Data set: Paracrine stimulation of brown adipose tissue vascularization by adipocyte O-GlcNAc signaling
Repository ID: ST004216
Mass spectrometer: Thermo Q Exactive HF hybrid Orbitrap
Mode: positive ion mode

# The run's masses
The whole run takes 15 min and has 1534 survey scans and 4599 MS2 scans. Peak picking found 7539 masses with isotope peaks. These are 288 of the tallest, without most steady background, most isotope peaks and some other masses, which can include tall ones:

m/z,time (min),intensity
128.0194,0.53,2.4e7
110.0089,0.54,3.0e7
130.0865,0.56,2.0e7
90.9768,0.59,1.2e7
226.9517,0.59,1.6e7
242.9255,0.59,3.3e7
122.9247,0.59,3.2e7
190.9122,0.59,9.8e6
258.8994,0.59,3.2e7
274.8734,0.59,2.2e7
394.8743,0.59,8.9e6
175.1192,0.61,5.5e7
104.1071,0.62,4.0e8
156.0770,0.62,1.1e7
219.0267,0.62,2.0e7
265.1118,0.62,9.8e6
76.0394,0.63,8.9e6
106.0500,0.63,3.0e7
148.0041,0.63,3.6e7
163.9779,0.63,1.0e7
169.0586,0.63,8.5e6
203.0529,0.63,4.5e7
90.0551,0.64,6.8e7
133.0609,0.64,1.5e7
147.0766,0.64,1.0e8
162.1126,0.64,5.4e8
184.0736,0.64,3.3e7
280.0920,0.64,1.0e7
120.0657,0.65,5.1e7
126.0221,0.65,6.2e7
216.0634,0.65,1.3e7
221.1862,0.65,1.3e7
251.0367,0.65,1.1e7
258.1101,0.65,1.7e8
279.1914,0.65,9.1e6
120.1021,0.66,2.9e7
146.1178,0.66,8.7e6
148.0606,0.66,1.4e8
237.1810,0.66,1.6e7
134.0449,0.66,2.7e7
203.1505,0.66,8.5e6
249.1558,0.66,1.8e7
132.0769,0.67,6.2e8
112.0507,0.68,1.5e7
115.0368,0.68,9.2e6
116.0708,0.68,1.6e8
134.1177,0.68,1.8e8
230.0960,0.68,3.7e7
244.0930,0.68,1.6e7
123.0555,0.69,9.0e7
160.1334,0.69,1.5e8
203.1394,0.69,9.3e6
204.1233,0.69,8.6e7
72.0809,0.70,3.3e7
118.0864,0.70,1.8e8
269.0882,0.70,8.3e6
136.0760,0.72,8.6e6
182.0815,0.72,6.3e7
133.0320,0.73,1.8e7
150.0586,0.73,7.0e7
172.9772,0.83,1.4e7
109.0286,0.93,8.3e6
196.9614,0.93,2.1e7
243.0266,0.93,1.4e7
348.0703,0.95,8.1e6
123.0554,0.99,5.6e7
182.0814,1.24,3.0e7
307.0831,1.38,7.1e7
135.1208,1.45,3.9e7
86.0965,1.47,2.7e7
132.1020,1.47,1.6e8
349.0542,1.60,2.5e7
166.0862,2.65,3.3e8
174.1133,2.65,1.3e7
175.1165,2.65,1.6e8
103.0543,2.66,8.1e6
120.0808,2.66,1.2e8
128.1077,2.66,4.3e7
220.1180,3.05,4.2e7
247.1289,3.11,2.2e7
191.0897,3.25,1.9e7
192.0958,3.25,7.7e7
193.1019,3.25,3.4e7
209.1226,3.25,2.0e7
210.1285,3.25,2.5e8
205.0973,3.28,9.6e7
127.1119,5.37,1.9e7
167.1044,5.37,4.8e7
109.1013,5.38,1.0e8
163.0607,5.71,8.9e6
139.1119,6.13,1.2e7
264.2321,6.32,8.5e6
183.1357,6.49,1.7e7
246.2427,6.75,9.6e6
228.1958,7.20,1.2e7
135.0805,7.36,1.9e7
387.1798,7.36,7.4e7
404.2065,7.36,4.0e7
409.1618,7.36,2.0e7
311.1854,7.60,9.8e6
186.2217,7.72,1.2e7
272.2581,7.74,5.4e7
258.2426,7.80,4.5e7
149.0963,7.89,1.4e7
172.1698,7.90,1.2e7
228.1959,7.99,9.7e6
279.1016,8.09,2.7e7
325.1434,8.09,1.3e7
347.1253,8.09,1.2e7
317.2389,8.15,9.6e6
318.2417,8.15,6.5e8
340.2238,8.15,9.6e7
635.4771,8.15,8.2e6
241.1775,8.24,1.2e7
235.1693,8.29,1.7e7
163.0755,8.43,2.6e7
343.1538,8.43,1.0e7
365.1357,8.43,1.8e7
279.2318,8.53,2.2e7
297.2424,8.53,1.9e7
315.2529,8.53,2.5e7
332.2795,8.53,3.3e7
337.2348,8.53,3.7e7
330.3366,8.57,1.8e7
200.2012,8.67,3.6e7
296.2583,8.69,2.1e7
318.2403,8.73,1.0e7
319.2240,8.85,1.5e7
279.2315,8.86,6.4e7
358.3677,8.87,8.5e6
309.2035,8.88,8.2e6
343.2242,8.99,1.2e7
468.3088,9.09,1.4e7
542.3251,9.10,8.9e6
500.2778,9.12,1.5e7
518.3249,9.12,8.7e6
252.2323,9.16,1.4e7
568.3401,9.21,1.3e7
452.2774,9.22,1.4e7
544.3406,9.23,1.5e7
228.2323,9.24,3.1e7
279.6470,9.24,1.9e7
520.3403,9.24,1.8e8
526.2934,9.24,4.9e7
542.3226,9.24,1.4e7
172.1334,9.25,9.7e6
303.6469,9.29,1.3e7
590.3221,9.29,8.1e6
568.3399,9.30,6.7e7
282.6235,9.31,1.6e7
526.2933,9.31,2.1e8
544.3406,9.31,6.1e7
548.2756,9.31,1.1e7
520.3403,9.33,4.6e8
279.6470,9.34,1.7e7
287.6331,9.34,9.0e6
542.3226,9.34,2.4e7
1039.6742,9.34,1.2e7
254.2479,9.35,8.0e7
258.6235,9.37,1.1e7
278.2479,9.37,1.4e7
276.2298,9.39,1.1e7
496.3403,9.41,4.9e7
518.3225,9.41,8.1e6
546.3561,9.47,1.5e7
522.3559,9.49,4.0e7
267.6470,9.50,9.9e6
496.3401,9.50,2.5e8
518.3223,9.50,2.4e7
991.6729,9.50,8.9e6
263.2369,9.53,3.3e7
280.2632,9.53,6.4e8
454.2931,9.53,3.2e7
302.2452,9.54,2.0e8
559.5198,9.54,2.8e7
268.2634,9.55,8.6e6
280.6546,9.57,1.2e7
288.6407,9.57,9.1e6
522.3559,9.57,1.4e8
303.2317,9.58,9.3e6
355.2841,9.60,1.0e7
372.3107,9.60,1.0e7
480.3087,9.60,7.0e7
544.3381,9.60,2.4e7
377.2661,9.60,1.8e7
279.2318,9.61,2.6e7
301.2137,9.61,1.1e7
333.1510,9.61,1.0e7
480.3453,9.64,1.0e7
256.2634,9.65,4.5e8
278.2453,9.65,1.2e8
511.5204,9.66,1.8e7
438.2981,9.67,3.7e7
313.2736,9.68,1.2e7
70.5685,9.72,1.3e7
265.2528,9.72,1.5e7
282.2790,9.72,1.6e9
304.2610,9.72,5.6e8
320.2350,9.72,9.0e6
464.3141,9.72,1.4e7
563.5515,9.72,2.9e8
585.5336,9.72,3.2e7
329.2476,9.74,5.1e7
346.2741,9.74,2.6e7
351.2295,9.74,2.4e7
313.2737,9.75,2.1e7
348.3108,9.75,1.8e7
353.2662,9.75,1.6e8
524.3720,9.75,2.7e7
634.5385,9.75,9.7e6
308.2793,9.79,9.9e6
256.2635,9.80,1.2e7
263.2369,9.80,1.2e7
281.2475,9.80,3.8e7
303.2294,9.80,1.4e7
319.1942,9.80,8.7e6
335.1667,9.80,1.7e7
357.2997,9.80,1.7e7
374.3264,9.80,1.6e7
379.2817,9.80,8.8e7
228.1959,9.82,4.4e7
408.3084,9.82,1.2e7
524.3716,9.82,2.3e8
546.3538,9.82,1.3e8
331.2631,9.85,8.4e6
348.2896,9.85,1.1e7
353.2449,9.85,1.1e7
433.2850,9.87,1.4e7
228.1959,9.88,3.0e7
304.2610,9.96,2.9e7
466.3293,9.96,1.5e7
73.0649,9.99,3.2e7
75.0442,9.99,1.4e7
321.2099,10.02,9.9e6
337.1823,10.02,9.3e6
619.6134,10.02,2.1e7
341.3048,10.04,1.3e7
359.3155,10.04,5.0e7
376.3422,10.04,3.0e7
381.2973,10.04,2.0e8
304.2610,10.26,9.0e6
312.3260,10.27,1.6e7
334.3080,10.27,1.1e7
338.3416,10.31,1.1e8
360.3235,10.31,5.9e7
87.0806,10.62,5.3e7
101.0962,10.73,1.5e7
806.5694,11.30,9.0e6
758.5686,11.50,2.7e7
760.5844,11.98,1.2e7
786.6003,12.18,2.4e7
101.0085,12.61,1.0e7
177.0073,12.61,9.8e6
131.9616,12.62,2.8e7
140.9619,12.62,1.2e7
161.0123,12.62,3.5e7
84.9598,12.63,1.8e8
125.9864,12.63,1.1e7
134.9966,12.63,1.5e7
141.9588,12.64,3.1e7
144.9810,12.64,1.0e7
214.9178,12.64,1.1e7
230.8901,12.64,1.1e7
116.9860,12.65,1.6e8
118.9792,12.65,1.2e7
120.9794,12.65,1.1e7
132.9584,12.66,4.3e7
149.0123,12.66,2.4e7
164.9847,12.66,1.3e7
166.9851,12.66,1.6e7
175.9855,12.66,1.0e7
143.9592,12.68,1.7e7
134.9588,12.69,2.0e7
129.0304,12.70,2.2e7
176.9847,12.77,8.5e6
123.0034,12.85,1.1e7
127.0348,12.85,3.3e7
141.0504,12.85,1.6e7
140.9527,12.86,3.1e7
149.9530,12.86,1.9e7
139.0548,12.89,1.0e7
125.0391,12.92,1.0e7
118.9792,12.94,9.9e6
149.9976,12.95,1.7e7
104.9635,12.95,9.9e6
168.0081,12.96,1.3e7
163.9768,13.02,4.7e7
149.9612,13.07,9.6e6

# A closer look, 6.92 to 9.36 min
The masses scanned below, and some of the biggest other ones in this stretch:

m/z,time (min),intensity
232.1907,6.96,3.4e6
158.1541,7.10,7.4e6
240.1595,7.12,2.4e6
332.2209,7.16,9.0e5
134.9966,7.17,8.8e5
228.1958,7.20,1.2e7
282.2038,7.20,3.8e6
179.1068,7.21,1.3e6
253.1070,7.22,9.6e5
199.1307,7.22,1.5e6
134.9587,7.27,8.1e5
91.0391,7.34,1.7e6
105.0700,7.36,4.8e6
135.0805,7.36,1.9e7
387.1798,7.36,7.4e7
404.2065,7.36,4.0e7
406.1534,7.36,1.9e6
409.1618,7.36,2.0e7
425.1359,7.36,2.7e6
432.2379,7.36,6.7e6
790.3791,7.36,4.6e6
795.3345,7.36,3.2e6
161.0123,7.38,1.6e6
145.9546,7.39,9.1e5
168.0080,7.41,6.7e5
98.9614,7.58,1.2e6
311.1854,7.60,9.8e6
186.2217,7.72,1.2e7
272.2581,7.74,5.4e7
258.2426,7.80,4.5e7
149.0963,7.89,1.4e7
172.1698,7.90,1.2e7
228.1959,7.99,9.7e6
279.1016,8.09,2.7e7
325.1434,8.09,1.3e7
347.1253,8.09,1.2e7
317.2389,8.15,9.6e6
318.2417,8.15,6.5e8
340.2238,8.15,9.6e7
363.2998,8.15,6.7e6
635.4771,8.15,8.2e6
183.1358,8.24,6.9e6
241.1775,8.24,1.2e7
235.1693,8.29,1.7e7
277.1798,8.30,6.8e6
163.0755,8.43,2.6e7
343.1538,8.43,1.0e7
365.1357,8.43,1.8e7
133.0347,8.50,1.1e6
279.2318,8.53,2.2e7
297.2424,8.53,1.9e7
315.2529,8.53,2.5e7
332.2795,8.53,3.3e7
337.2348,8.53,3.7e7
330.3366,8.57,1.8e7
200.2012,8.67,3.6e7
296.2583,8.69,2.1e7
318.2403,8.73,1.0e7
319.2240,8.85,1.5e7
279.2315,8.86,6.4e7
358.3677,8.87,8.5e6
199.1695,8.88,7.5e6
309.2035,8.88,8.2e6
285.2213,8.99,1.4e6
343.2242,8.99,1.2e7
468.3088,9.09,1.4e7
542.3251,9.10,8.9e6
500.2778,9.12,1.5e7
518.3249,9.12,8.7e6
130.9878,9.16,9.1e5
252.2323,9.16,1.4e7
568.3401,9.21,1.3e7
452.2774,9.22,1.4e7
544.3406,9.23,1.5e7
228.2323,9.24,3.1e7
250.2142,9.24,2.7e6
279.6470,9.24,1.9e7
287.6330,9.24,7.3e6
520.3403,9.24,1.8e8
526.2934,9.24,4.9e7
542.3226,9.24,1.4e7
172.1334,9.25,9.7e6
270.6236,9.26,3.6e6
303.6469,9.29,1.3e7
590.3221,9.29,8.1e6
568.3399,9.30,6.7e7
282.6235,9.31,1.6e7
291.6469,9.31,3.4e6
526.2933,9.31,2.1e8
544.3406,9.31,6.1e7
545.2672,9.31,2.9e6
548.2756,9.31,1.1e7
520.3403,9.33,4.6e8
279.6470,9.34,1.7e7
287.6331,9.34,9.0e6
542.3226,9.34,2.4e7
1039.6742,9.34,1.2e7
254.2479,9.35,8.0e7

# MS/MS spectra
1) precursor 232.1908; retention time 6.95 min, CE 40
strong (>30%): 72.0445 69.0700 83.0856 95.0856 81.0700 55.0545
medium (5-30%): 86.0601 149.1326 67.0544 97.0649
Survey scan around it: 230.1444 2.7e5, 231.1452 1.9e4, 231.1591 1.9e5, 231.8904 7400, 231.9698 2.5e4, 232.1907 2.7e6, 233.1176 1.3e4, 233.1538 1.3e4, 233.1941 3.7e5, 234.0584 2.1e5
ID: Likely formula C12H25NO3 ([M+H]+, ion C12H26NO3+).
Assigned peaks:
- m/z 55.0545 C4H7+
- m/z 67.0544 C5H7+
- m/z 69.0700 C5H9+
- m/z 72.0445 C3H6NO+
- m/z 81.0700 C6H9+
- m/z 83.0856 C6H11+
- m/z 86.0601 C4H8NO+
- m/z 95.0856 C7H11+
- m/z 97.0649 C6H9O+
- m/z 149.1326 C11H17+

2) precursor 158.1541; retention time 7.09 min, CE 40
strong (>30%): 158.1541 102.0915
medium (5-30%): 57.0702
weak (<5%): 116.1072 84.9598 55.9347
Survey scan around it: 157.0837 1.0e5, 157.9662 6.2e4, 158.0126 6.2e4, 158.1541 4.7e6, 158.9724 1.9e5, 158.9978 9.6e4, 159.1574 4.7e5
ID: Likely formula C9H19NO ([M+H]+, ion C9H20NO+).
Assigned peaks:
- m/z 57.0702 C4H9+
- m/z 102.0915 C5H12NO+ (C4H8 lost)
- m/z 158.1541 C9H20NO+ precursor

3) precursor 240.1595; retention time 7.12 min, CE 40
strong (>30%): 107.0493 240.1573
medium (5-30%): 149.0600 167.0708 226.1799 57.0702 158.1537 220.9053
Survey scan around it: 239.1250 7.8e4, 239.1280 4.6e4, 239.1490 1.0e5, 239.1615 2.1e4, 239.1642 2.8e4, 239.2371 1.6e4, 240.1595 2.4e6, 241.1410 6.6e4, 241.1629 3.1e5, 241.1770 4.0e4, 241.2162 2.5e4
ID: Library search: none. Formula candidates: C13H22NO3+ 0.68. Top candidate: [M+H]+ of C13H21NO3. If C13H22NO3+: assigned ions: 167.0708 C9H11O3+, 158.1537 C9H20NO+, 107.0493 C7H7O+, 57.0702 C4H9+.

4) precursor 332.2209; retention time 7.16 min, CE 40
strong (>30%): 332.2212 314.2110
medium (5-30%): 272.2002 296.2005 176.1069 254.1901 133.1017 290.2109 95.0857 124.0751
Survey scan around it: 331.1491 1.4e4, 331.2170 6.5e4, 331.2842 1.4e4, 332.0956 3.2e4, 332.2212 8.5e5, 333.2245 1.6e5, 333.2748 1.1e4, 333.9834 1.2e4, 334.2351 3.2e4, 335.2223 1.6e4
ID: Best ion formula, uncertain: C20H30NO3+.
Assigned peaks:
- m/z 95.0857 C7H11+
- m/z 124.0751 C7H10NO+
- m/z 133.1017 C10H13+
- m/z 176.1069 C11H14NO+
- m/z 254.1901 C18H24N+ (C2H6O3 lost)
- m/z 272.2002 C18H26NO+ (C2H4O2 lost)
- m/z 290.2109 C18H28NO2+ (C2H2O lost)
- m/z 296.2005 C20H26NO+ (2 H2O lost)
- m/z 314.2110 C20H28NO2+ (H2O lost)
- m/z 332.2212 C20H30NO3+ precursor

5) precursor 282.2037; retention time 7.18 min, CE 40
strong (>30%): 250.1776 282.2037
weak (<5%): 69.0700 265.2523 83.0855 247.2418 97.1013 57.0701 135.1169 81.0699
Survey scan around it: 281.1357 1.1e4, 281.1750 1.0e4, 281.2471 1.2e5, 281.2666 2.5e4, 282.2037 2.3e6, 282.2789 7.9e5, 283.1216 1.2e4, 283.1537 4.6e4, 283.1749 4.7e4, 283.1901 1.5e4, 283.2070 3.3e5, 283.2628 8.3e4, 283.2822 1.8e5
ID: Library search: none. No confident formula. Precursor loses CH4O to 250.1776.

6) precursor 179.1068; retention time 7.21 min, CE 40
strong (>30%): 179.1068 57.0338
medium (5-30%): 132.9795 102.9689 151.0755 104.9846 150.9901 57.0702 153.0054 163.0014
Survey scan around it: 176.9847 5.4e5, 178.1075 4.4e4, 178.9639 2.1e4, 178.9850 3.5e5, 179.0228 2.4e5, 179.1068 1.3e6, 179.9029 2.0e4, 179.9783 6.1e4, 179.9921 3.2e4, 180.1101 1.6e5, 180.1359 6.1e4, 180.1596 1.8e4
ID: Likely formula C11H14O2 ([M+H]+, ion C11H15O2+).

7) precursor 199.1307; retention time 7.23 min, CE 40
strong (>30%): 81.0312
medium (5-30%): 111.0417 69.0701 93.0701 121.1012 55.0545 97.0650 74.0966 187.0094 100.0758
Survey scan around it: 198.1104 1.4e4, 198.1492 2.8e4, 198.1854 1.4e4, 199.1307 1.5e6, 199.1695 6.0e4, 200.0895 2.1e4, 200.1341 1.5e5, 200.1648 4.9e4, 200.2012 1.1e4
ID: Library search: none. Formula candidates: C9H20NaO3+ 0.08.

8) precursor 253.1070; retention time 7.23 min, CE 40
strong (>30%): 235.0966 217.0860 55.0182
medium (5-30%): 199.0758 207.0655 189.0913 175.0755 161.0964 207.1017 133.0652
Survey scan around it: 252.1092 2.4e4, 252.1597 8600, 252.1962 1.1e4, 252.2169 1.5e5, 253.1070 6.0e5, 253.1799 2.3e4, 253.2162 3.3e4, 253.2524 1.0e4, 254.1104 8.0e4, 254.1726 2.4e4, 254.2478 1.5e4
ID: Likely formula C13H16O5 ([M+H]+, ion C13H17O5+).
Assigned peaks:
- m/z 55.0182 C3H3O+
- m/z 133.0652 C9H9O+
- m/z 161.0964 C11H13O+ (C2H4O4 lost)
- m/z 175.0755 C11H11O2+ (C2H6O3 lost)
- m/z 189.0913 C12H13O2+ (CH2O2 + H2O lost)
- m/z 199.0758 C13H11O2+ (3 H2O lost)
- m/z 207.0655 C11H11O4+ (C2H6O lost)
- m/z 207.1017 C12H15O3+ (CH2O2 lost)
- m/z 217.0860 C13H13O3+ (2 H2O lost)
- m/z 235.0966 C13H15O4+ (H2O lost)

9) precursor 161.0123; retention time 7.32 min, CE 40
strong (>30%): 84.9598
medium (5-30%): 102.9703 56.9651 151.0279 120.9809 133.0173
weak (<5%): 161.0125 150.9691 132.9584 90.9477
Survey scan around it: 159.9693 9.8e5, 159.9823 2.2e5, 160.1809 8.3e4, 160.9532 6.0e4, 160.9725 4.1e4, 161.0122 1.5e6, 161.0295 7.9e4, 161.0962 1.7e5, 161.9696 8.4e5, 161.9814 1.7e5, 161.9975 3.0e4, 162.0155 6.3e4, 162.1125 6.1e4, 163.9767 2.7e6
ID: Probably not a sample metabolite as such: calcium adduct ion, CaC4H9O4+.

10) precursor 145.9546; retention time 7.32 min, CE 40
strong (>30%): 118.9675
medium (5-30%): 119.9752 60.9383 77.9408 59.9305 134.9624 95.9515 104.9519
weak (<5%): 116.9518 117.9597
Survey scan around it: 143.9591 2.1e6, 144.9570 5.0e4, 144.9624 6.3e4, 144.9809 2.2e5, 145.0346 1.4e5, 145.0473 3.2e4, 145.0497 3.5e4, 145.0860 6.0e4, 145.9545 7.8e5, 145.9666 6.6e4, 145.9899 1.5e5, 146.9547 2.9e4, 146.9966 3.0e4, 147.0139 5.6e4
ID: Likely inorganic or metal-containing ion.

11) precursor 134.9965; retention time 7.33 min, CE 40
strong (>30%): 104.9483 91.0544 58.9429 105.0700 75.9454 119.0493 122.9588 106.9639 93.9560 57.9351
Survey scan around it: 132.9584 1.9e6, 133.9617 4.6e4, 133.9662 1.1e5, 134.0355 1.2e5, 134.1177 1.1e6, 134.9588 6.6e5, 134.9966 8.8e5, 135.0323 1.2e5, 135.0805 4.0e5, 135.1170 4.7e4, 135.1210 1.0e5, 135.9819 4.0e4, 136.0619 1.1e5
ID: Likely inorganic or metal-containing ion. The spectrum may be mixed.

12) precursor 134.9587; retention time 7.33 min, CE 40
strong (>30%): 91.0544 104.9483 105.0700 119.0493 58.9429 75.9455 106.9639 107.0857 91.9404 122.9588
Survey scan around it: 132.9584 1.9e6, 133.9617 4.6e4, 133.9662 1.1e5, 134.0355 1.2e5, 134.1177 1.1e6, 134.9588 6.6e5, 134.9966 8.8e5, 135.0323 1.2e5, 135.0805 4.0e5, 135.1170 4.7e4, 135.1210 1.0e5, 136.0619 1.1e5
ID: Likely inorganic or metal-containing ion. A better scan would help confirm this. The spectrum may be mixed.

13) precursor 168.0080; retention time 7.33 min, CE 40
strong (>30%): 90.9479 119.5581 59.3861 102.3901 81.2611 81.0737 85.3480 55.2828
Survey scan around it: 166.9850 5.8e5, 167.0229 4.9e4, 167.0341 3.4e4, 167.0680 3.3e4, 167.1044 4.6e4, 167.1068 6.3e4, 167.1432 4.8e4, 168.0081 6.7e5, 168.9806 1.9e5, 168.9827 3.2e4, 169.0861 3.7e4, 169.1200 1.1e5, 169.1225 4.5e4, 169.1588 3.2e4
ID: Likely inorganic or metal-containing ion. A better scan would help confirm this.

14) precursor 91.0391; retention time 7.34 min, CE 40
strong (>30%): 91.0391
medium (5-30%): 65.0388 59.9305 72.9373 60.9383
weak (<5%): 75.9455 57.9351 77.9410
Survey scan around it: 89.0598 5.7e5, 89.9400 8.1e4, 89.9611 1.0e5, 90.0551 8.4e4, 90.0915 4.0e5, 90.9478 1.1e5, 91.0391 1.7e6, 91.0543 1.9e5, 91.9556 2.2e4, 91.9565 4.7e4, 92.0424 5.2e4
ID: Best ion formula, uncertain: C3H7O3+. A better scan would help confirm this.

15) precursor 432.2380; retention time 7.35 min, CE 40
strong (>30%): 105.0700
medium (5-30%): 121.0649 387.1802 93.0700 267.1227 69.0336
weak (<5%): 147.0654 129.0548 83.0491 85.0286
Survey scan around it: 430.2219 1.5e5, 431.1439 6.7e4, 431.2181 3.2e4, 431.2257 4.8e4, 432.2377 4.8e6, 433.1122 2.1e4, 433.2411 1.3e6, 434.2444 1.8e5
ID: Best ion formula, uncertain: C24H34NO6+.
Assigned peaks:
- m/z 69.0336 C4H5O+
- m/z 93.0700 C7H9+
- m/z 105.0700 C8H9+
- m/z 121.0649 C8H9O+
- m/z 147.0654 C6H11O4+
- m/z 267.1227 C14H19O5+
- m/z 387.1802 C22H27O6+ (C2H7N lost)

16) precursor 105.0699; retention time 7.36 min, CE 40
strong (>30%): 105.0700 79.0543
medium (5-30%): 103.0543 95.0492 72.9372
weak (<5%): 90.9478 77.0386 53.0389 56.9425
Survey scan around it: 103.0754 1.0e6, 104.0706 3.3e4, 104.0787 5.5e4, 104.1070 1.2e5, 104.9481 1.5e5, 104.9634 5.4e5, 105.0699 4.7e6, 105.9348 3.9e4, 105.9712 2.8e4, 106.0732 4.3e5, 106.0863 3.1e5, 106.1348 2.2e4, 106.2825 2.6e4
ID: Appears at about the same time as scan 15, whose fragments include this mass, so it may be a piece broken off in the ion source. From this scan alone: Ion formula C8H9+; adduct and structure open.

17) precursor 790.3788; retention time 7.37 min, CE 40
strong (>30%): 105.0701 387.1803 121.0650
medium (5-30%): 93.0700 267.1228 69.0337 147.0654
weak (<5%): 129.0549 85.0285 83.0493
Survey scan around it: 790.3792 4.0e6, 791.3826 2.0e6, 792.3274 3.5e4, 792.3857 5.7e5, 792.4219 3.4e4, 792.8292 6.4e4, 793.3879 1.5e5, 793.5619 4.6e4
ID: Likely formula C22H26O6 ([2M+NH4]+, ion C44H56NO12+). This ion alone may not settle the call.
Assigned peaks:
- m/z 69.0337 C4H5O+
- m/z 93.0700 C7H9+
- m/z 105.0701 C8H9+
- m/z 121.0650 C8H9O+
- m/z 147.0654 C6H11O4+
- m/z 267.1228 C14H19O5+
- m/z 387.1803 C22H27O6+

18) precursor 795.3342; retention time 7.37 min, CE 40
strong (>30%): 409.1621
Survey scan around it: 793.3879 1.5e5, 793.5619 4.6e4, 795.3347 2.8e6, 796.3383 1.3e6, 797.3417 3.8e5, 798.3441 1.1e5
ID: Comes out with scan 17, and together they fit one molecule, C22H26O6, as [2M+NH4]+ there and [2M+Na]+ here. The ion is then C44H52NaO12+.
Assigned peaks:
- m/z 409.1621 C22H26NaO6+

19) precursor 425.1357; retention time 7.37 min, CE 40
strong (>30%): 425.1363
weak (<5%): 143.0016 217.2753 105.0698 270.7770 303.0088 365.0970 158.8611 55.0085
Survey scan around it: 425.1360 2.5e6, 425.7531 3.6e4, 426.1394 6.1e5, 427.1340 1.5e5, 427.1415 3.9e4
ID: Ion formula C22H26KO6+; adduct and structure open. This ion alone may not settle the call.

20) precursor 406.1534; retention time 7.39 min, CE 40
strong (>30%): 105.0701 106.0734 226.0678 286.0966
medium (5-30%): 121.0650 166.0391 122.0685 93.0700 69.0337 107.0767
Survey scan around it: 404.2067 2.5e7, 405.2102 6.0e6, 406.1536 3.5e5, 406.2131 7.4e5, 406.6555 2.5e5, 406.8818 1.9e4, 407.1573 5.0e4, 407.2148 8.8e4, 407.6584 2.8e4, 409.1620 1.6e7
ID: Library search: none. No confident formula. The spectrum may be mixed.

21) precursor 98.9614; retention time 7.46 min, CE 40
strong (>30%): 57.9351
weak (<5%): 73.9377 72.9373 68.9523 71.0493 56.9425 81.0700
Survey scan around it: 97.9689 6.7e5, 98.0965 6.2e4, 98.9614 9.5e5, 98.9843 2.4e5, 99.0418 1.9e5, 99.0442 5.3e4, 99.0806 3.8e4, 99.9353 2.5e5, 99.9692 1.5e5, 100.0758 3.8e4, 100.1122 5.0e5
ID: Likely inorganic or metal-containing ion.

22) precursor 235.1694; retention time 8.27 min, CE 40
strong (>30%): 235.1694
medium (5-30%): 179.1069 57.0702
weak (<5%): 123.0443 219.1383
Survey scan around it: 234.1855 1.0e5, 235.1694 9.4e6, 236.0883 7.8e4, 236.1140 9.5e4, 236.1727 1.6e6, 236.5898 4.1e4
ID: [M+H]+ of C15H22O2, probably 3,5-Ditert-butyl-4-hydroxybenzaldehyde, CC(C)(C)c1cc(C=O)cc(C(C)(C)C)c1O.
Chance of each structure for C15H22O2 [M+H]+:
- 3,5-Ditert-butyl-4-hydroxybenzaldehyde, CC(C)(C)c1cc(C=O)cc(C(C)(C)C)c1O, p=0.88
- 3,5-Di-tert-butylsalicylaldehyde, CC(C)(C)c1cc(C=O)c(O)c(C(C)(C)C)c1, p=0.06
- other, p=0.06
Assigned peaks:
- m/z 57.0702 C4H9+ (piece *C(C)(C)C)
- m/z 123.0443 C7H7O2+
- m/z 179.1069 C11H15O2+ (piece *c1cc(C=O)cc(C(C)(C)C)c1O)
- m/z 235.1694 C15H23O2+ precursor

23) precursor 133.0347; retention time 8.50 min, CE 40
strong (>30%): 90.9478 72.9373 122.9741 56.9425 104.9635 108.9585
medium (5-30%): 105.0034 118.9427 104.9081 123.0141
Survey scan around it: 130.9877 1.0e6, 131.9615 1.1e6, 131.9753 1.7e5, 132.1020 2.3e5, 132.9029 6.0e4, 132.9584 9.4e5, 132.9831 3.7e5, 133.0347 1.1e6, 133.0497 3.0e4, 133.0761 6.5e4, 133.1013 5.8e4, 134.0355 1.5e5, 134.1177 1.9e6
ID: Likely inorganic or metal-containing ion. The spectrum may be mixed.

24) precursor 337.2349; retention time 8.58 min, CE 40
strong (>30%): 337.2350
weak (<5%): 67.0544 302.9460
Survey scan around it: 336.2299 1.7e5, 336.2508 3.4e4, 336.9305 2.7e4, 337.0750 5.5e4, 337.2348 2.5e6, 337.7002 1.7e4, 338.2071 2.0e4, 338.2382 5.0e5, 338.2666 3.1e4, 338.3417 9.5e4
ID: A weak lead: FA 18:1;O2, C18H34O4, [M+Na]+. This ion alone may not settle the call.
Assigned peaks:
- m/z 67.0544 C5H7+
- m/z 337.2350 C18H34NaO4+ precursor

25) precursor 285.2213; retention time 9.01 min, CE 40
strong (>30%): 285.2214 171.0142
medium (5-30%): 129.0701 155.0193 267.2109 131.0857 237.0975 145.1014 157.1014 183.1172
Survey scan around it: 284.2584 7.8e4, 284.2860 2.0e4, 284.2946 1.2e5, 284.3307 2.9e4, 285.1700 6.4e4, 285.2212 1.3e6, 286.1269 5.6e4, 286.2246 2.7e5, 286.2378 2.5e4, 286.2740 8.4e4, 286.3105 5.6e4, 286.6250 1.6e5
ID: Best ion formula, uncertain: C20H29O+.
Assigned peaks:
- m/z 129.0701 C10H9+
- m/z 131.0857 C10H11+
- m/z 145.1014 C11H13+
- m/z 157.1014 C12H13+
- m/z 183.1172 C14H15+
- m/z 267.2109 C20H27+ (H2O lost)
- m/z 285.2214 C20H29O+ precursor

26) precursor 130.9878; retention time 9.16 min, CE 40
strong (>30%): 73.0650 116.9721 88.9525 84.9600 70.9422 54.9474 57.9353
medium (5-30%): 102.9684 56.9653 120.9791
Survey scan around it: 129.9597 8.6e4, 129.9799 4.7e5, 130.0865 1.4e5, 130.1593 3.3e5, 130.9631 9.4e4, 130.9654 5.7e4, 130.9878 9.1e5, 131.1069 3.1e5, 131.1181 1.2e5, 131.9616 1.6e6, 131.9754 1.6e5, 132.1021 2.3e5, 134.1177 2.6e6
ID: Likely inorganic or metal-containing ion.

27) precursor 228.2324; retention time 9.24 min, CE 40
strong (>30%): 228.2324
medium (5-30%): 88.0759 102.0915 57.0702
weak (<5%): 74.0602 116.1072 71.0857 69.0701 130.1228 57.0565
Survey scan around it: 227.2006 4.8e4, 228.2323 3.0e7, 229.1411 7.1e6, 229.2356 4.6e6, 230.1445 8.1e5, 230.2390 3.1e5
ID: [M+H]+ of C14H29NO: Tetradecanamide, CCCCCCCCCCCCCC(N)=O, or an isomer much like it. Likely class: Fatty Acyls.
Assigned peaks:
- m/z 57.0702 C4H9+
- m/z 69.0701 C5H9+
- m/z 71.0857 C5H11+
- m/z 74.0602 C3H8NO+
- m/z 88.0759 C4H10NO+
- m/z 102.0915 C5H12NO+
- m/z 116.1072 C6H14NO+
- m/z 130.1228 C7H16NO+ (C7H14 lost)
- m/z 228.2324 C14H30NO+ precursor

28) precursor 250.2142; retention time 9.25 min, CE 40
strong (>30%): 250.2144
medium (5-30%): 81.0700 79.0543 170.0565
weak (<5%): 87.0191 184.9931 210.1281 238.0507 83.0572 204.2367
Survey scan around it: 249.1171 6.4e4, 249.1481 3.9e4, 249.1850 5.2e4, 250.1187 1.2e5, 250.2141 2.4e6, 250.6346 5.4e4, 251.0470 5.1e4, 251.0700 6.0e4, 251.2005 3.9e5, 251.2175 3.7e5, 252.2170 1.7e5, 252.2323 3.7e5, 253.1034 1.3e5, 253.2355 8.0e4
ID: Comes out with scan 27, and together they fit one molecule, C14H29NO, as [M+H]+ there and [M+Na]+ here. So this ion is probably C14H29NNaO+.

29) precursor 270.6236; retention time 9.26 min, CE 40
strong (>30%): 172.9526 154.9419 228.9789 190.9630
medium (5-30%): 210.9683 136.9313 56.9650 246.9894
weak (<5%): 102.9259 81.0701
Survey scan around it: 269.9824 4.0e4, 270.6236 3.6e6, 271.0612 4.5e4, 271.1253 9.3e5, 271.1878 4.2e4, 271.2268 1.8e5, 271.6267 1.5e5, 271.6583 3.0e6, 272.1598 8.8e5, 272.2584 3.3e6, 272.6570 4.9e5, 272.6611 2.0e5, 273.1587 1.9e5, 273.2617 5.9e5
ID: Likely inorganic or metal-containing ion.

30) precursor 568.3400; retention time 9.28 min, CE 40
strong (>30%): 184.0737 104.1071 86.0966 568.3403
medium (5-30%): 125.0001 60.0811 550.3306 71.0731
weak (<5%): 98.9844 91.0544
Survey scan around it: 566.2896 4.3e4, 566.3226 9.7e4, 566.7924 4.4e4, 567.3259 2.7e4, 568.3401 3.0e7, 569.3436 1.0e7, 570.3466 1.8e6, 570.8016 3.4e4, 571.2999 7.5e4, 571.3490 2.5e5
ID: Lipid: LPC 22:6 (C30H50NO7P, [M+H]+). The chain is known only by its carbons and double bonds.
Assigned peaks:
- m/z 60.0811 C3H10N+
- m/z 86.0966 C5H12N+
- m/z 104.1071 C5H14NO+
- m/z 125.0001 C2H6O4P+
- m/z 184.0737 C5H15NO4P+
- m/z 550.3306 C30H49NO6P+ (H2O lost)
- m/z 568.3403 C30H51NO7P+ precursor

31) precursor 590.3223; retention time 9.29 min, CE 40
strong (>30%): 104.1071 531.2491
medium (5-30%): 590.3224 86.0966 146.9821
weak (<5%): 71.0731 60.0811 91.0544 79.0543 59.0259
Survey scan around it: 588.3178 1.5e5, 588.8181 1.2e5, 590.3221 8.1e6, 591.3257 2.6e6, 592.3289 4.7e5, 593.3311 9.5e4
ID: Appears at about the same time as scan 30, and the two masses fit one molecule, C30H50NO7P, as [M+H]+ there and [M+Na]+ here. A weak lead: LPC 22:6, C30H50NO7P, [M+Na]+.
Assigned peaks:
- m/z 86.0966 C5H12N+
- m/z 104.1071 C5H14NO+
- m/z 146.9821 C2H5NaO4P+
- m/z 531.2491 C27H41NaO7P+ (C3H9N lost)
- m/z 590.3224 C30H50NNaO7P+ precursor

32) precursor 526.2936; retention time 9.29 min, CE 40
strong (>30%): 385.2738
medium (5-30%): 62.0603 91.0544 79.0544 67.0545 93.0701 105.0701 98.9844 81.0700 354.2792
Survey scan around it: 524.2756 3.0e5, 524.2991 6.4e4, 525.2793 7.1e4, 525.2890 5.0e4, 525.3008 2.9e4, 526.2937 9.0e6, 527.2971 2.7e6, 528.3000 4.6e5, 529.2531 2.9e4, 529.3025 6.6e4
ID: Lipid: LPE 22:6 (C27H44NO7P, [M+H]+).
Assigned peaks:
- m/z 62.0603 C2H8NO+
- m/z 67.0545 C5H7+
- m/z 79.0544 C6H7+
- m/z 81.0700 C6H9+
- m/z 91.0544 C7H7+
- m/z 93.0701 C7H9+
- m/z 98.9844 H4O4P+
- m/z 105.0701 C8H9+
- m/z 354.2792 C24H36NO+
- m/z 385.2738 C25H37O3+

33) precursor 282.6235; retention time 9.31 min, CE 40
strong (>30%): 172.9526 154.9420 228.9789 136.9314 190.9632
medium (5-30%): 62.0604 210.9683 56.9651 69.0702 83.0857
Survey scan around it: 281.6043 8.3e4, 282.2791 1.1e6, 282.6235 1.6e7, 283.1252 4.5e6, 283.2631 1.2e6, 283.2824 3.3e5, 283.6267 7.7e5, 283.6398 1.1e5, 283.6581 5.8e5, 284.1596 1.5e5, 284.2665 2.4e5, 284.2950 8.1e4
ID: Likely multiply charged ion. This ion alone may not settle the call.

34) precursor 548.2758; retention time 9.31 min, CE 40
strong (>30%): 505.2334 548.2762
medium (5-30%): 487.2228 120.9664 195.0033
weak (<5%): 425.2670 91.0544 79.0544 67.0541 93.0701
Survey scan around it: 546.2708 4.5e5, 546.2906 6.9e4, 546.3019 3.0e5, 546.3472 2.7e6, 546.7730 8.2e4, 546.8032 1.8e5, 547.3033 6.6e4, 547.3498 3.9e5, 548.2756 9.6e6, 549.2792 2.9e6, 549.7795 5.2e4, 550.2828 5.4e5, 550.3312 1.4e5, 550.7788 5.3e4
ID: Elutes with scan 32, and together they fit one molecule, C27H44NO7P, as [M+H]+ there and [M+Na]+ here. Probably LPE 22:6, C27H44NO7P, as [M+Na]+.
Assigned peaks:
- m/z 91.0544 C7H7+
- m/z 195.0033 C3H9NaO6P+
- m/z 487.2228 C25H37NaO6P+ (C2H7NO lost)
- m/z 505.2334 C25H39NaO7P+ (C2H5N lost)
- m/z 548.2762 C27H44NNaO7P+ precursor

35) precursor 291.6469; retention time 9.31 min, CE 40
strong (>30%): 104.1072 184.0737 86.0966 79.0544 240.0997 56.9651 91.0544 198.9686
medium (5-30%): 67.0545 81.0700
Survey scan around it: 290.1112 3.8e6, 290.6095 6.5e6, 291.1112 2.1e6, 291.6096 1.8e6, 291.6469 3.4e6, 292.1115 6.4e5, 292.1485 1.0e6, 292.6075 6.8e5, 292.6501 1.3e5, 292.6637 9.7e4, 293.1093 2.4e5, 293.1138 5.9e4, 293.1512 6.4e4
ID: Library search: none. No confident formula. The spectrum may be mixed.

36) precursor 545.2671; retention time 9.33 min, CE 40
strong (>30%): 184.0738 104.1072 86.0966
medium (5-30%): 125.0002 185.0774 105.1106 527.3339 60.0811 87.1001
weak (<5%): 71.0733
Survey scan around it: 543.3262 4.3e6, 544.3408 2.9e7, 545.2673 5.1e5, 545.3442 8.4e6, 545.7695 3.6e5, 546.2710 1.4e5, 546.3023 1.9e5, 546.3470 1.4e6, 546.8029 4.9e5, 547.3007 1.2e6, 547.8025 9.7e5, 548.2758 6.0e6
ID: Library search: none. No confident formula. The spectrum may be mixed.

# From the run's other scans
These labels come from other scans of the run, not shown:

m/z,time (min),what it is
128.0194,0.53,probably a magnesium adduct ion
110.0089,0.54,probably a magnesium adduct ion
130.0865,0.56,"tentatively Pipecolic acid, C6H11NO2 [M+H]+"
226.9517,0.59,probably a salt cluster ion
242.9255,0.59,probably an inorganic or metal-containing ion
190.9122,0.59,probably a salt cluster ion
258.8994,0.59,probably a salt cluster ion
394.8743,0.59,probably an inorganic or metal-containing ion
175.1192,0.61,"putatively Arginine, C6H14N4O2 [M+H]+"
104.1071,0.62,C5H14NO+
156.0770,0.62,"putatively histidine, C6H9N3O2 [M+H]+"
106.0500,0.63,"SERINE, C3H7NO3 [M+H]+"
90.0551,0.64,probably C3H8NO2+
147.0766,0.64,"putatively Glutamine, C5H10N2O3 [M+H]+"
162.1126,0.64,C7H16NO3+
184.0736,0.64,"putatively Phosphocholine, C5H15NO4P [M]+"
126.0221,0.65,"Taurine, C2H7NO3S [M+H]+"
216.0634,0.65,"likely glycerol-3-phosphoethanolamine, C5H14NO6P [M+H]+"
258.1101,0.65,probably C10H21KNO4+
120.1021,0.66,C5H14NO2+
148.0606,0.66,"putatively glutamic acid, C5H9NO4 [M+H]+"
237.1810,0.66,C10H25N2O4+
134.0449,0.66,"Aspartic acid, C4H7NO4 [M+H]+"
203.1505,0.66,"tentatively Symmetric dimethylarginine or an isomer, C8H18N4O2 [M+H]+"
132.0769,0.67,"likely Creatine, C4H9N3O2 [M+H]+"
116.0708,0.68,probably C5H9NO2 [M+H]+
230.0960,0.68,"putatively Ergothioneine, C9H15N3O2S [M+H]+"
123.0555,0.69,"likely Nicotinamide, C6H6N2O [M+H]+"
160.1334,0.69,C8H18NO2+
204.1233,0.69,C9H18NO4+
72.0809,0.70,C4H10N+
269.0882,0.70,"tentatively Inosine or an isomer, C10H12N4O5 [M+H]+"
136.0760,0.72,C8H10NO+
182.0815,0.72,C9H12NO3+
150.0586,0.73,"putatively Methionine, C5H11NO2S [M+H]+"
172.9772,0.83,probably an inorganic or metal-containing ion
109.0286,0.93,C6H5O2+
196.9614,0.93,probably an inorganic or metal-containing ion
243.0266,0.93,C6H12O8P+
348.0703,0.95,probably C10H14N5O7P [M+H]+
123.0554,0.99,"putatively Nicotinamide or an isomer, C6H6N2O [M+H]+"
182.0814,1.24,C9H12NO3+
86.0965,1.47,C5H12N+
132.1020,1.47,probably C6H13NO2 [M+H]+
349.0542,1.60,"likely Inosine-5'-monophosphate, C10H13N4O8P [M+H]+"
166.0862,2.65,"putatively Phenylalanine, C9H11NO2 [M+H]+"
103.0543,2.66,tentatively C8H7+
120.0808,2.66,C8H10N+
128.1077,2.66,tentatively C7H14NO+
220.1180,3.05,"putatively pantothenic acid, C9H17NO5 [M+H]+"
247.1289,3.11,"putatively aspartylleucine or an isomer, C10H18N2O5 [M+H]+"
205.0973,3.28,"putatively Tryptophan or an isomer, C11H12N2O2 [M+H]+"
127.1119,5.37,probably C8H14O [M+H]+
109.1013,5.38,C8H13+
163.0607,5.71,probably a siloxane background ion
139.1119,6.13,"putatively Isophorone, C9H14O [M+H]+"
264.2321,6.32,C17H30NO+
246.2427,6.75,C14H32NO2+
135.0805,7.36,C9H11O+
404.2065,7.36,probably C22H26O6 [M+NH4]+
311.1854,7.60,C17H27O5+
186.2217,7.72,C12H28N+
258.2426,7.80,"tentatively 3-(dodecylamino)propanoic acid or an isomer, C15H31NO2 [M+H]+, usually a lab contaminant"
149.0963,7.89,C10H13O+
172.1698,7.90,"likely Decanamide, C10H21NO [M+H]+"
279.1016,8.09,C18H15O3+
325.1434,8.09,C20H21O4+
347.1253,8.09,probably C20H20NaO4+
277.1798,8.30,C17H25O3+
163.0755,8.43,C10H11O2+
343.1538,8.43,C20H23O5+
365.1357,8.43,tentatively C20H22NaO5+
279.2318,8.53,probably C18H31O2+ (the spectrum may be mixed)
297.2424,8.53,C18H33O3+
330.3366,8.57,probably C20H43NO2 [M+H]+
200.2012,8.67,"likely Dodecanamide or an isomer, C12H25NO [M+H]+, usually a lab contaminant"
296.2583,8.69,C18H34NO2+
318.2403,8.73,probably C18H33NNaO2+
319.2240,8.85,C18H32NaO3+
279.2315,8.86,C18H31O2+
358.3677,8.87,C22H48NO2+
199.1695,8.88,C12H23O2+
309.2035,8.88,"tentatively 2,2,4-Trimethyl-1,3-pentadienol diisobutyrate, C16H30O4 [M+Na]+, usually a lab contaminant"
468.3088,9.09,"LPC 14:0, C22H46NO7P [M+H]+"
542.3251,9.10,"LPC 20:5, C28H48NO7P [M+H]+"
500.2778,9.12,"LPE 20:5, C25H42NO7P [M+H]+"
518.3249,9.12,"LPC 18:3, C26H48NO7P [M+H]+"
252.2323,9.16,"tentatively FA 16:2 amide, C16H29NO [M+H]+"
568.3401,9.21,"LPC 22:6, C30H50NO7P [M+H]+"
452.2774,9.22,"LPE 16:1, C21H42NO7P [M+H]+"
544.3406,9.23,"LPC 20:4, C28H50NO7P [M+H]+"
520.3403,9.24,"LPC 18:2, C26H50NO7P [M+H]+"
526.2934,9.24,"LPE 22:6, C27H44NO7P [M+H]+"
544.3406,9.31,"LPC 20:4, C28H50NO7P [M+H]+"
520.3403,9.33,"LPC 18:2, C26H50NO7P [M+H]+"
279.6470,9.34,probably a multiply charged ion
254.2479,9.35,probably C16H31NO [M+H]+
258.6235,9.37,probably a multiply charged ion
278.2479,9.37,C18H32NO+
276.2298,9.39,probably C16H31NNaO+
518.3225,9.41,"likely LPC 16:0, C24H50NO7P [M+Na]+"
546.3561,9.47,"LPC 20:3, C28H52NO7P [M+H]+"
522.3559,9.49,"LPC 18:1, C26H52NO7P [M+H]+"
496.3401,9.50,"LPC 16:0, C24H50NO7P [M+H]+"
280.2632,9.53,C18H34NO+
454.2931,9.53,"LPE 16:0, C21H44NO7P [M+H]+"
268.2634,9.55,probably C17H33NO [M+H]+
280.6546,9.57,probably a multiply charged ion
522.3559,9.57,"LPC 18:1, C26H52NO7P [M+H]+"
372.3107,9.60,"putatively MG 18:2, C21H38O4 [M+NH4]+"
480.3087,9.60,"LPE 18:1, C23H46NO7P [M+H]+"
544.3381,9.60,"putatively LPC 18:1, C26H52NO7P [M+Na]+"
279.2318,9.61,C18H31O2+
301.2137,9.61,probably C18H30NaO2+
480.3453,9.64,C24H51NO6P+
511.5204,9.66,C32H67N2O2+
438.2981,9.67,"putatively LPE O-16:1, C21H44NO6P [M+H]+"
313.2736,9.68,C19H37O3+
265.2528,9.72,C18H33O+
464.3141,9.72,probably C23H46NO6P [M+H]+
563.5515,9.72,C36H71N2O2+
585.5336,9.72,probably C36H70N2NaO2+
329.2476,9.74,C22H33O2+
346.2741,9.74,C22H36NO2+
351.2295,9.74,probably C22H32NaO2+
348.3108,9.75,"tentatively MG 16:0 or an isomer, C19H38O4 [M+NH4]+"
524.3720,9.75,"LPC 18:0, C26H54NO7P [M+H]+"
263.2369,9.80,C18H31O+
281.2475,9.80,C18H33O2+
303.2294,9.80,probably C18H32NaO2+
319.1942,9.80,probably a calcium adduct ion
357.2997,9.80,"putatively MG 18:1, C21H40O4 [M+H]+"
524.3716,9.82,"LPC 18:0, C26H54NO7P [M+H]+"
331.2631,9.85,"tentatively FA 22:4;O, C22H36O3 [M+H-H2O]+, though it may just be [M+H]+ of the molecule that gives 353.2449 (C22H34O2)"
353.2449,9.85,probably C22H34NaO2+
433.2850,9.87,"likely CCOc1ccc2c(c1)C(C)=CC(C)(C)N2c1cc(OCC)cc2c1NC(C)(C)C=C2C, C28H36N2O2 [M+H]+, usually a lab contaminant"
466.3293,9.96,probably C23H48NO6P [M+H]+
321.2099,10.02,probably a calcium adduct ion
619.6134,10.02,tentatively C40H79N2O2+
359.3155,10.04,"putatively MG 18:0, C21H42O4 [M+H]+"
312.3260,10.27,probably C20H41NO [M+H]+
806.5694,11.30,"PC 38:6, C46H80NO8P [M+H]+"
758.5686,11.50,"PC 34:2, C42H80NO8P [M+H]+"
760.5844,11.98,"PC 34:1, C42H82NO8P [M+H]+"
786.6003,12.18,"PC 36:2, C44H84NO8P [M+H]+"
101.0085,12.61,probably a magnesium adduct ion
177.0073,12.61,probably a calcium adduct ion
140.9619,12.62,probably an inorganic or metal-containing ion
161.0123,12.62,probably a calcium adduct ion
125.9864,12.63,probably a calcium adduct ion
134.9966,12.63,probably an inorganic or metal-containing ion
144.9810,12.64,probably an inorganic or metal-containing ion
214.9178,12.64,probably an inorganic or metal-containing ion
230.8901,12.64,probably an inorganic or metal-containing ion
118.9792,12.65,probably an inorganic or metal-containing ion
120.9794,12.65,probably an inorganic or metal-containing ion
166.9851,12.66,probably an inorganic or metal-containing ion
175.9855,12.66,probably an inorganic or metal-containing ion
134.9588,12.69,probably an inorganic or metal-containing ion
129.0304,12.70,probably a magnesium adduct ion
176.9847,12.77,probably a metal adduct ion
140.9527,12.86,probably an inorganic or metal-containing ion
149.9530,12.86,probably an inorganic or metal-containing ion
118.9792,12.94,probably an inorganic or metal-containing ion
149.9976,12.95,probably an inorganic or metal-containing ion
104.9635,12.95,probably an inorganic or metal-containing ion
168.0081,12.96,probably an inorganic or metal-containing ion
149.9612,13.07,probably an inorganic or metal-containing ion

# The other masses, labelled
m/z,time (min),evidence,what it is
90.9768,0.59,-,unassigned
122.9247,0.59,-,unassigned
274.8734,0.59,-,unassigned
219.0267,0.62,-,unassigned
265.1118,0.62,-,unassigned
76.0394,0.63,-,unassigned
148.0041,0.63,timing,probably [M+Na]+ of the molecule that gives 126.0221 (Taurine)
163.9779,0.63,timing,probably [M+K]+ of the molecule that gives 126.0221 (Taurine)
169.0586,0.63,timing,probably [M+Na]+ of the molecule that gives 147.0766 (putatively Glutamine)
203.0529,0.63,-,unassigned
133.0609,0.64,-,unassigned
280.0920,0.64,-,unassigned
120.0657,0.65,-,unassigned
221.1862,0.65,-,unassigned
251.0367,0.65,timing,probably [2M+H]+ of the molecule that gives 126.0221 (Taurine)
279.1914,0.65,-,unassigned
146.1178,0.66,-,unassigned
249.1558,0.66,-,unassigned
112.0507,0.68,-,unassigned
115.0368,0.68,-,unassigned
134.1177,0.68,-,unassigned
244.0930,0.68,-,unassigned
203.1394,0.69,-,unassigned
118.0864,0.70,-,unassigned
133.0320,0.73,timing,probably [M+H-NH3]+ of the molecule that gives 150.0586 (putatively Methionine)
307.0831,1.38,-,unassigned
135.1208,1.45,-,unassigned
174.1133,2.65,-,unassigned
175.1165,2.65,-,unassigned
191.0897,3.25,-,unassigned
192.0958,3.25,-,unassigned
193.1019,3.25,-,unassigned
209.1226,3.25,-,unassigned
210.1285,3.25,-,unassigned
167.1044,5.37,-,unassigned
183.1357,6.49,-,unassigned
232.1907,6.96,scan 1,probably C12H25NO3 [M+H]+
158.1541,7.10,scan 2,probably C9H19NO [M+H]+
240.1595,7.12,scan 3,unassigned
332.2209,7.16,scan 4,tentatively C20H30NO3+
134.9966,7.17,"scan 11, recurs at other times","probably an inorganic or metal-containing ion (perhaps background, or a peak's tail)"
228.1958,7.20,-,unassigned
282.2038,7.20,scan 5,unassigned
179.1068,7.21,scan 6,probably C11H14O2 [M+H]+
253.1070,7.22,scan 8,probably C13H16O5 [M+H]+
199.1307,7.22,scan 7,unassigned
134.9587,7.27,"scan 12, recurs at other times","probably an inorganic or metal-containing ion (perhaps background, or a peak's tail)"
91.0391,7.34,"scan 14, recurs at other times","tentatively C3H7O3+ (perhaps background, or a peak's tail)"
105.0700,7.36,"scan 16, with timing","C8H9+, probably an in-source fragment of the molecule that gives 432.2379 (tentatively C24H34NO6+)"
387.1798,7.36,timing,probably [M+H]+ of the molecule that gives 404.2065 (C22H26O6)
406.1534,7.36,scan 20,unassigned
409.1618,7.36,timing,probably [M+Na]+ of the molecule that gives 404.2065 (C22H26O6)
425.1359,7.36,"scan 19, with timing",probably [M+K]+ of the molecule that gives 404.2065 (C22H26O6)
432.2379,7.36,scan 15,tentatively C24H34NO6+
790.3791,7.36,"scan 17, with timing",probably [2M+NH4]+ of the molecule that gives 404.2065 (C22H26O6)
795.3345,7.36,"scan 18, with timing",probably [2M+Na]+ of the molecule that gives 404.2065 (C22H26O6)
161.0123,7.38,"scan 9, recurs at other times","probably a calcium adduct ion (perhaps background, or a peak's tail)"
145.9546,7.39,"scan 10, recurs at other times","probably an inorganic or metal-containing ion (perhaps background, or a peak's tail)"
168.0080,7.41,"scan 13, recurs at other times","probably an inorganic or metal-containing ion (perhaps background, or a peak's tail)"
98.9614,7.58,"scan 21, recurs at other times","probably an inorganic or metal-containing ion (perhaps background, or a peak's tail)"
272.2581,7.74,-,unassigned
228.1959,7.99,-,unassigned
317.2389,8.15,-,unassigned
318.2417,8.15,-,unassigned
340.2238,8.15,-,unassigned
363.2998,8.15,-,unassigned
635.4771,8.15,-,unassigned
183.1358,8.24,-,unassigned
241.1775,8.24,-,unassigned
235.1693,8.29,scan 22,"likely 3,5-Ditert-butyl-4-hydroxybenzaldehyde, C15H22O2 [M+H]+, usually a lab contaminant"
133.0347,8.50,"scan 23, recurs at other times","probably an inorganic or metal-containing ion (perhaps background, or a peak's tail)"
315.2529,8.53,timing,probably [M+H]+ of the molecule that gives 337.2348 (tentatively FA 18:1;O2)
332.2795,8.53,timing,probably [M+NH4]+ of the molecule that gives 337.2348 (tentatively FA 18:1;O2)
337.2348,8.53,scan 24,"tentatively FA 18:1;O2, C18H34O4 [M+Na]+"
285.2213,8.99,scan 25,tentatively C20H29O+
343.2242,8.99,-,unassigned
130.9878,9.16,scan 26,probably an inorganic or metal-containing ion
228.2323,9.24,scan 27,"Tetradecanamide or an isomer, C14H29NO [M+H]+, usually a lab contaminant"
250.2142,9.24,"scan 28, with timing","probably [M+Na]+ of the molecule that gives 228.2323 (Tetradecanamide or an isomer), usually a lab contaminant"
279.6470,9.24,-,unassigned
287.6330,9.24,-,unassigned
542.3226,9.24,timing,probably [M+Na]+ of the molecule that gives 520.3403 (LPC 18:2)
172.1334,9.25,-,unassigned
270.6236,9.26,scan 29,probably an inorganic or metal-containing ion
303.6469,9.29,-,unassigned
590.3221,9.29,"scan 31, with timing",probably [M+Na]+ of the molecule that gives 568.3399 (LPC 22:6)
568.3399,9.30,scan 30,"LPC 22:6, C30H50NO7P [M+H]+"
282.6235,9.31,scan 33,probably a multiply charged ion
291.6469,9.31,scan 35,unassigned
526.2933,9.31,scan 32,"LPE 22:6, C27H44NO7P [M+H]+"
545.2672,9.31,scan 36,unassigned
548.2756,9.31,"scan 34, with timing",probably [M+Na]+ of the molecule that gives 526.2933 (LPE 22:6)
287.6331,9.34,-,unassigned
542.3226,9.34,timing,probably [M+Na]+ of the molecule that gives 520.3403 (LPC 18:2)
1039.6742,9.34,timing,probably [2M+H]+ of the molecule that gives 520.3403 (LPC 18:2)
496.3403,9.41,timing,probably [M+H]+ of the molecule that gives 518.3225 (likely LPC 16:0)
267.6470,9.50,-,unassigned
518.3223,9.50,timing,probably [M+Na]+ of the molecule that gives 496.3401 (LPC 16:0)
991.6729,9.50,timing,probably [2M+H]+ of the molecule that gives 496.3401 (LPC 16:0)
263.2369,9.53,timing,probably [M+H-NH3]+ of the molecule that gives 280.2632 (C18H33NO)
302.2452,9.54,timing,probably [M+Na]+ of the molecule that gives 280.2632 (C18H33NO)
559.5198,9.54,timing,probably [2M+H]+ of the molecule that gives 280.2632 (C18H33NO)
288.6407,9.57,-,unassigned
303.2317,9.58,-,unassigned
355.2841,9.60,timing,probably [M+H]+ of the molecule that gives 372.3107 (putatively MG 18:2)
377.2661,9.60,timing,probably [M+Na]+ of the molecule that gives 372.3107 (putatively MG 18:2)
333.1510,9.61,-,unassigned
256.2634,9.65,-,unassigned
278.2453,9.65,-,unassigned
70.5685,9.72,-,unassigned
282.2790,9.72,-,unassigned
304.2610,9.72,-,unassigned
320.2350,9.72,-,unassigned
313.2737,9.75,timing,probably [M+H-H2O]+ of the molecule that gives 348.3108 (tentatively MG 16:0 or an isomer)
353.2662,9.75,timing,probably [M+Na]+ of the molecule that gives 348.3108 (tentatively MG 16:0 or an isomer)
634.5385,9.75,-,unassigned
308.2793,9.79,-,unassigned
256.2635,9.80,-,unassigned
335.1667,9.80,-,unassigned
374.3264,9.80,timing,probably [M+NH4]+ of the molecule that gives 357.2997 (putatively MG 18:1)
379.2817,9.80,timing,probably [M+Na]+ of the molecule that gives 357.2997 (putatively MG 18:1)
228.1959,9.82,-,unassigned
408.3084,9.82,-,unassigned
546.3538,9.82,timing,probably [M+Na]+ of the molecule that gives 524.3716 (LPC 18:0)
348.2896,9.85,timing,probably [M+NH4]+ of the molecule that gives 353.2449 (C22H34O2)
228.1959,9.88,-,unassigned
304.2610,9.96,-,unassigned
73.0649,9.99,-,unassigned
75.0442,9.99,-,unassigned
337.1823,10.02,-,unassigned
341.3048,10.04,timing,probably [M+H-H2O]+ of the molecule that gives 359.3155 (putatively MG 18:0)
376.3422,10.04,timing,probably [M+NH4]+ of the molecule that gives 359.3155 (putatively MG 18:0)
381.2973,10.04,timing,probably [M+Na]+ of the molecule that gives 359.3155 (putatively MG 18:0)
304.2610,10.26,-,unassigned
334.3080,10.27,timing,probably [M+Na]+ of the molecule that gives 312.3260 (C20H41NO)
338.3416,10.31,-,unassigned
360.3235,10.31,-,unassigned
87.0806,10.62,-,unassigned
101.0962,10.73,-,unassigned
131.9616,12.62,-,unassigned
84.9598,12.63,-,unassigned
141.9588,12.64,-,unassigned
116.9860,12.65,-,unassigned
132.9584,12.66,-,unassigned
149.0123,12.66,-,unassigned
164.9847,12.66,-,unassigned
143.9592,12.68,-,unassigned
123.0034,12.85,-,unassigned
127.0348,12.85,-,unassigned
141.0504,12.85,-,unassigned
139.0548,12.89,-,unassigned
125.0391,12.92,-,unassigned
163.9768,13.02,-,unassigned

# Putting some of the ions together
- At 0.64 min, 2 masses probably come from one molecule, putatively Glutamine (C5H10N2O3): 147.0766 [M+H]+ and 169.0586 [M+Na]+.
- At 0.65 min, 4 masses probably come from one molecule, Taurine (C2H7NO3S): 126.0221 [M+H]+, 148.0041 [M+Na]+, 163.9779 [M+K]+ and 251.0367 [2M+H]+.
- At 0.73 min, 2 masses probably come from one molecule, putatively Methionine (C5H11NO2S): 150.0586 [M+H]+ and 133.0320 [M+H-NH3]+.
- At 7.36 min, 6 masses probably come from one molecule, C22H26O6: 404.2065 [M+NH4]+, 387.1798 [M+H]+, 409.1618 [M+Na]+, 425.1359 [M+K]+, 795.3345 [2M+Na]+ and 790.3791 [2M+NH4]+.
- At 8.53 min, 3 masses probably come from one molecule, tentatively FA 18:1;O2 (C18H34O4): 337.2348 [M+Na]+, 315.2529 [M+H]+ and 332.2795 [M+NH4]+.
- At 9.24 min, 2 masses probably come from one molecule, Tetradecanamide or an isomer (C14H29NO), usually a lab contaminant: 228.2323 [M+H]+ and 250.2142 [M+Na]+.
- At 9.24 min, 2 masses probably come from one molecule, LPC 18:2 (C26H50NO7P): 520.3403 [M+H]+ and 542.3226 [M+Na]+.
- At 9.30 min, 2 masses probably come from one molecule, LPC 22:6 (C30H50NO7P): 568.3399 [M+H]+ and 590.3221 [M+Na]+.
- At 9.31 min, 2 masses probably come from one molecule, LPE 22:6 (C27H44NO7P): 526.2933 [M+H]+ and 548.2756 [M+Na]+.
- At 9.33 min, 3 masses probably come from one molecule, LPC 18:2 (C26H50NO7P): 520.3403 [M+H]+, 542.3226 [M+Na]+ and 1039.6742 [2M+H]+.
- At 9.41 min, 2 masses probably come from one molecule, likely LPC 16:0 (C24H50NO7P): 518.3225 [M+Na]+ and 496.3403 [M+H]+.
- At 9.50 min, 3 masses probably come from one molecule, LPC 16:0 (C24H50NO7P): 496.3401 [M+H]+, 518.3223 [M+Na]+ and 991.6729 [2M+H]+.
- At 9.53 min, 4 masses probably come from one molecule, C18H33NO: 280.2632 [M+H]+, 302.2452 [M+Na]+, 559.5198 [2M+H]+ and 263.2369 [M+H-NH3]+.
- At 9.60 min, 3 masses probably come from one molecule, putatively MG 18:2 (C21H38O4): 372.3107 [M+NH4]+, 355.2841 [M+H]+ and 377.2661 [M+Na]+.
- At 9.75 min, 3 masses probably come from one molecule, tentatively MG 16:0 or an isomer (C19H38O4): 348.3108 [M+NH4]+, 353.2662 [M+Na]+ and 313.2737 [M+H-H2O]+.
- At 9.80 min, 3 masses probably come from one molecule, putatively MG 18:1 (C21H40O4): 357.2997 [M+H]+, 379.2817 [M+Na]+ and 374.3264 [M+NH4]+.
- At 9.82 min, 2 masses probably come from one molecule, LPC 18:0 (C26H54NO7P): 524.3716 [M+H]+ and 546.3538 [M+Na]+.
- At 9.85 min, 2 masses probably come from one molecule, C22H34O2: 353.2449 [M+Na]+ and 348.2896 [M+NH4]+.
- At 10.04 min, 4 masses probably come from one molecule, putatively MG 18:0 (C21H42O4): 359.3155 [M+H]+, 381.2973 [M+Na]+, 376.3422 [M+NH4]+ and 341.3048 [M+H-H2O]+.
- At 10.27 min, 2 masses probably come from one molecule, C20H41NO: 312.3260 [M+H]+ and 334.3080 [M+Na]+.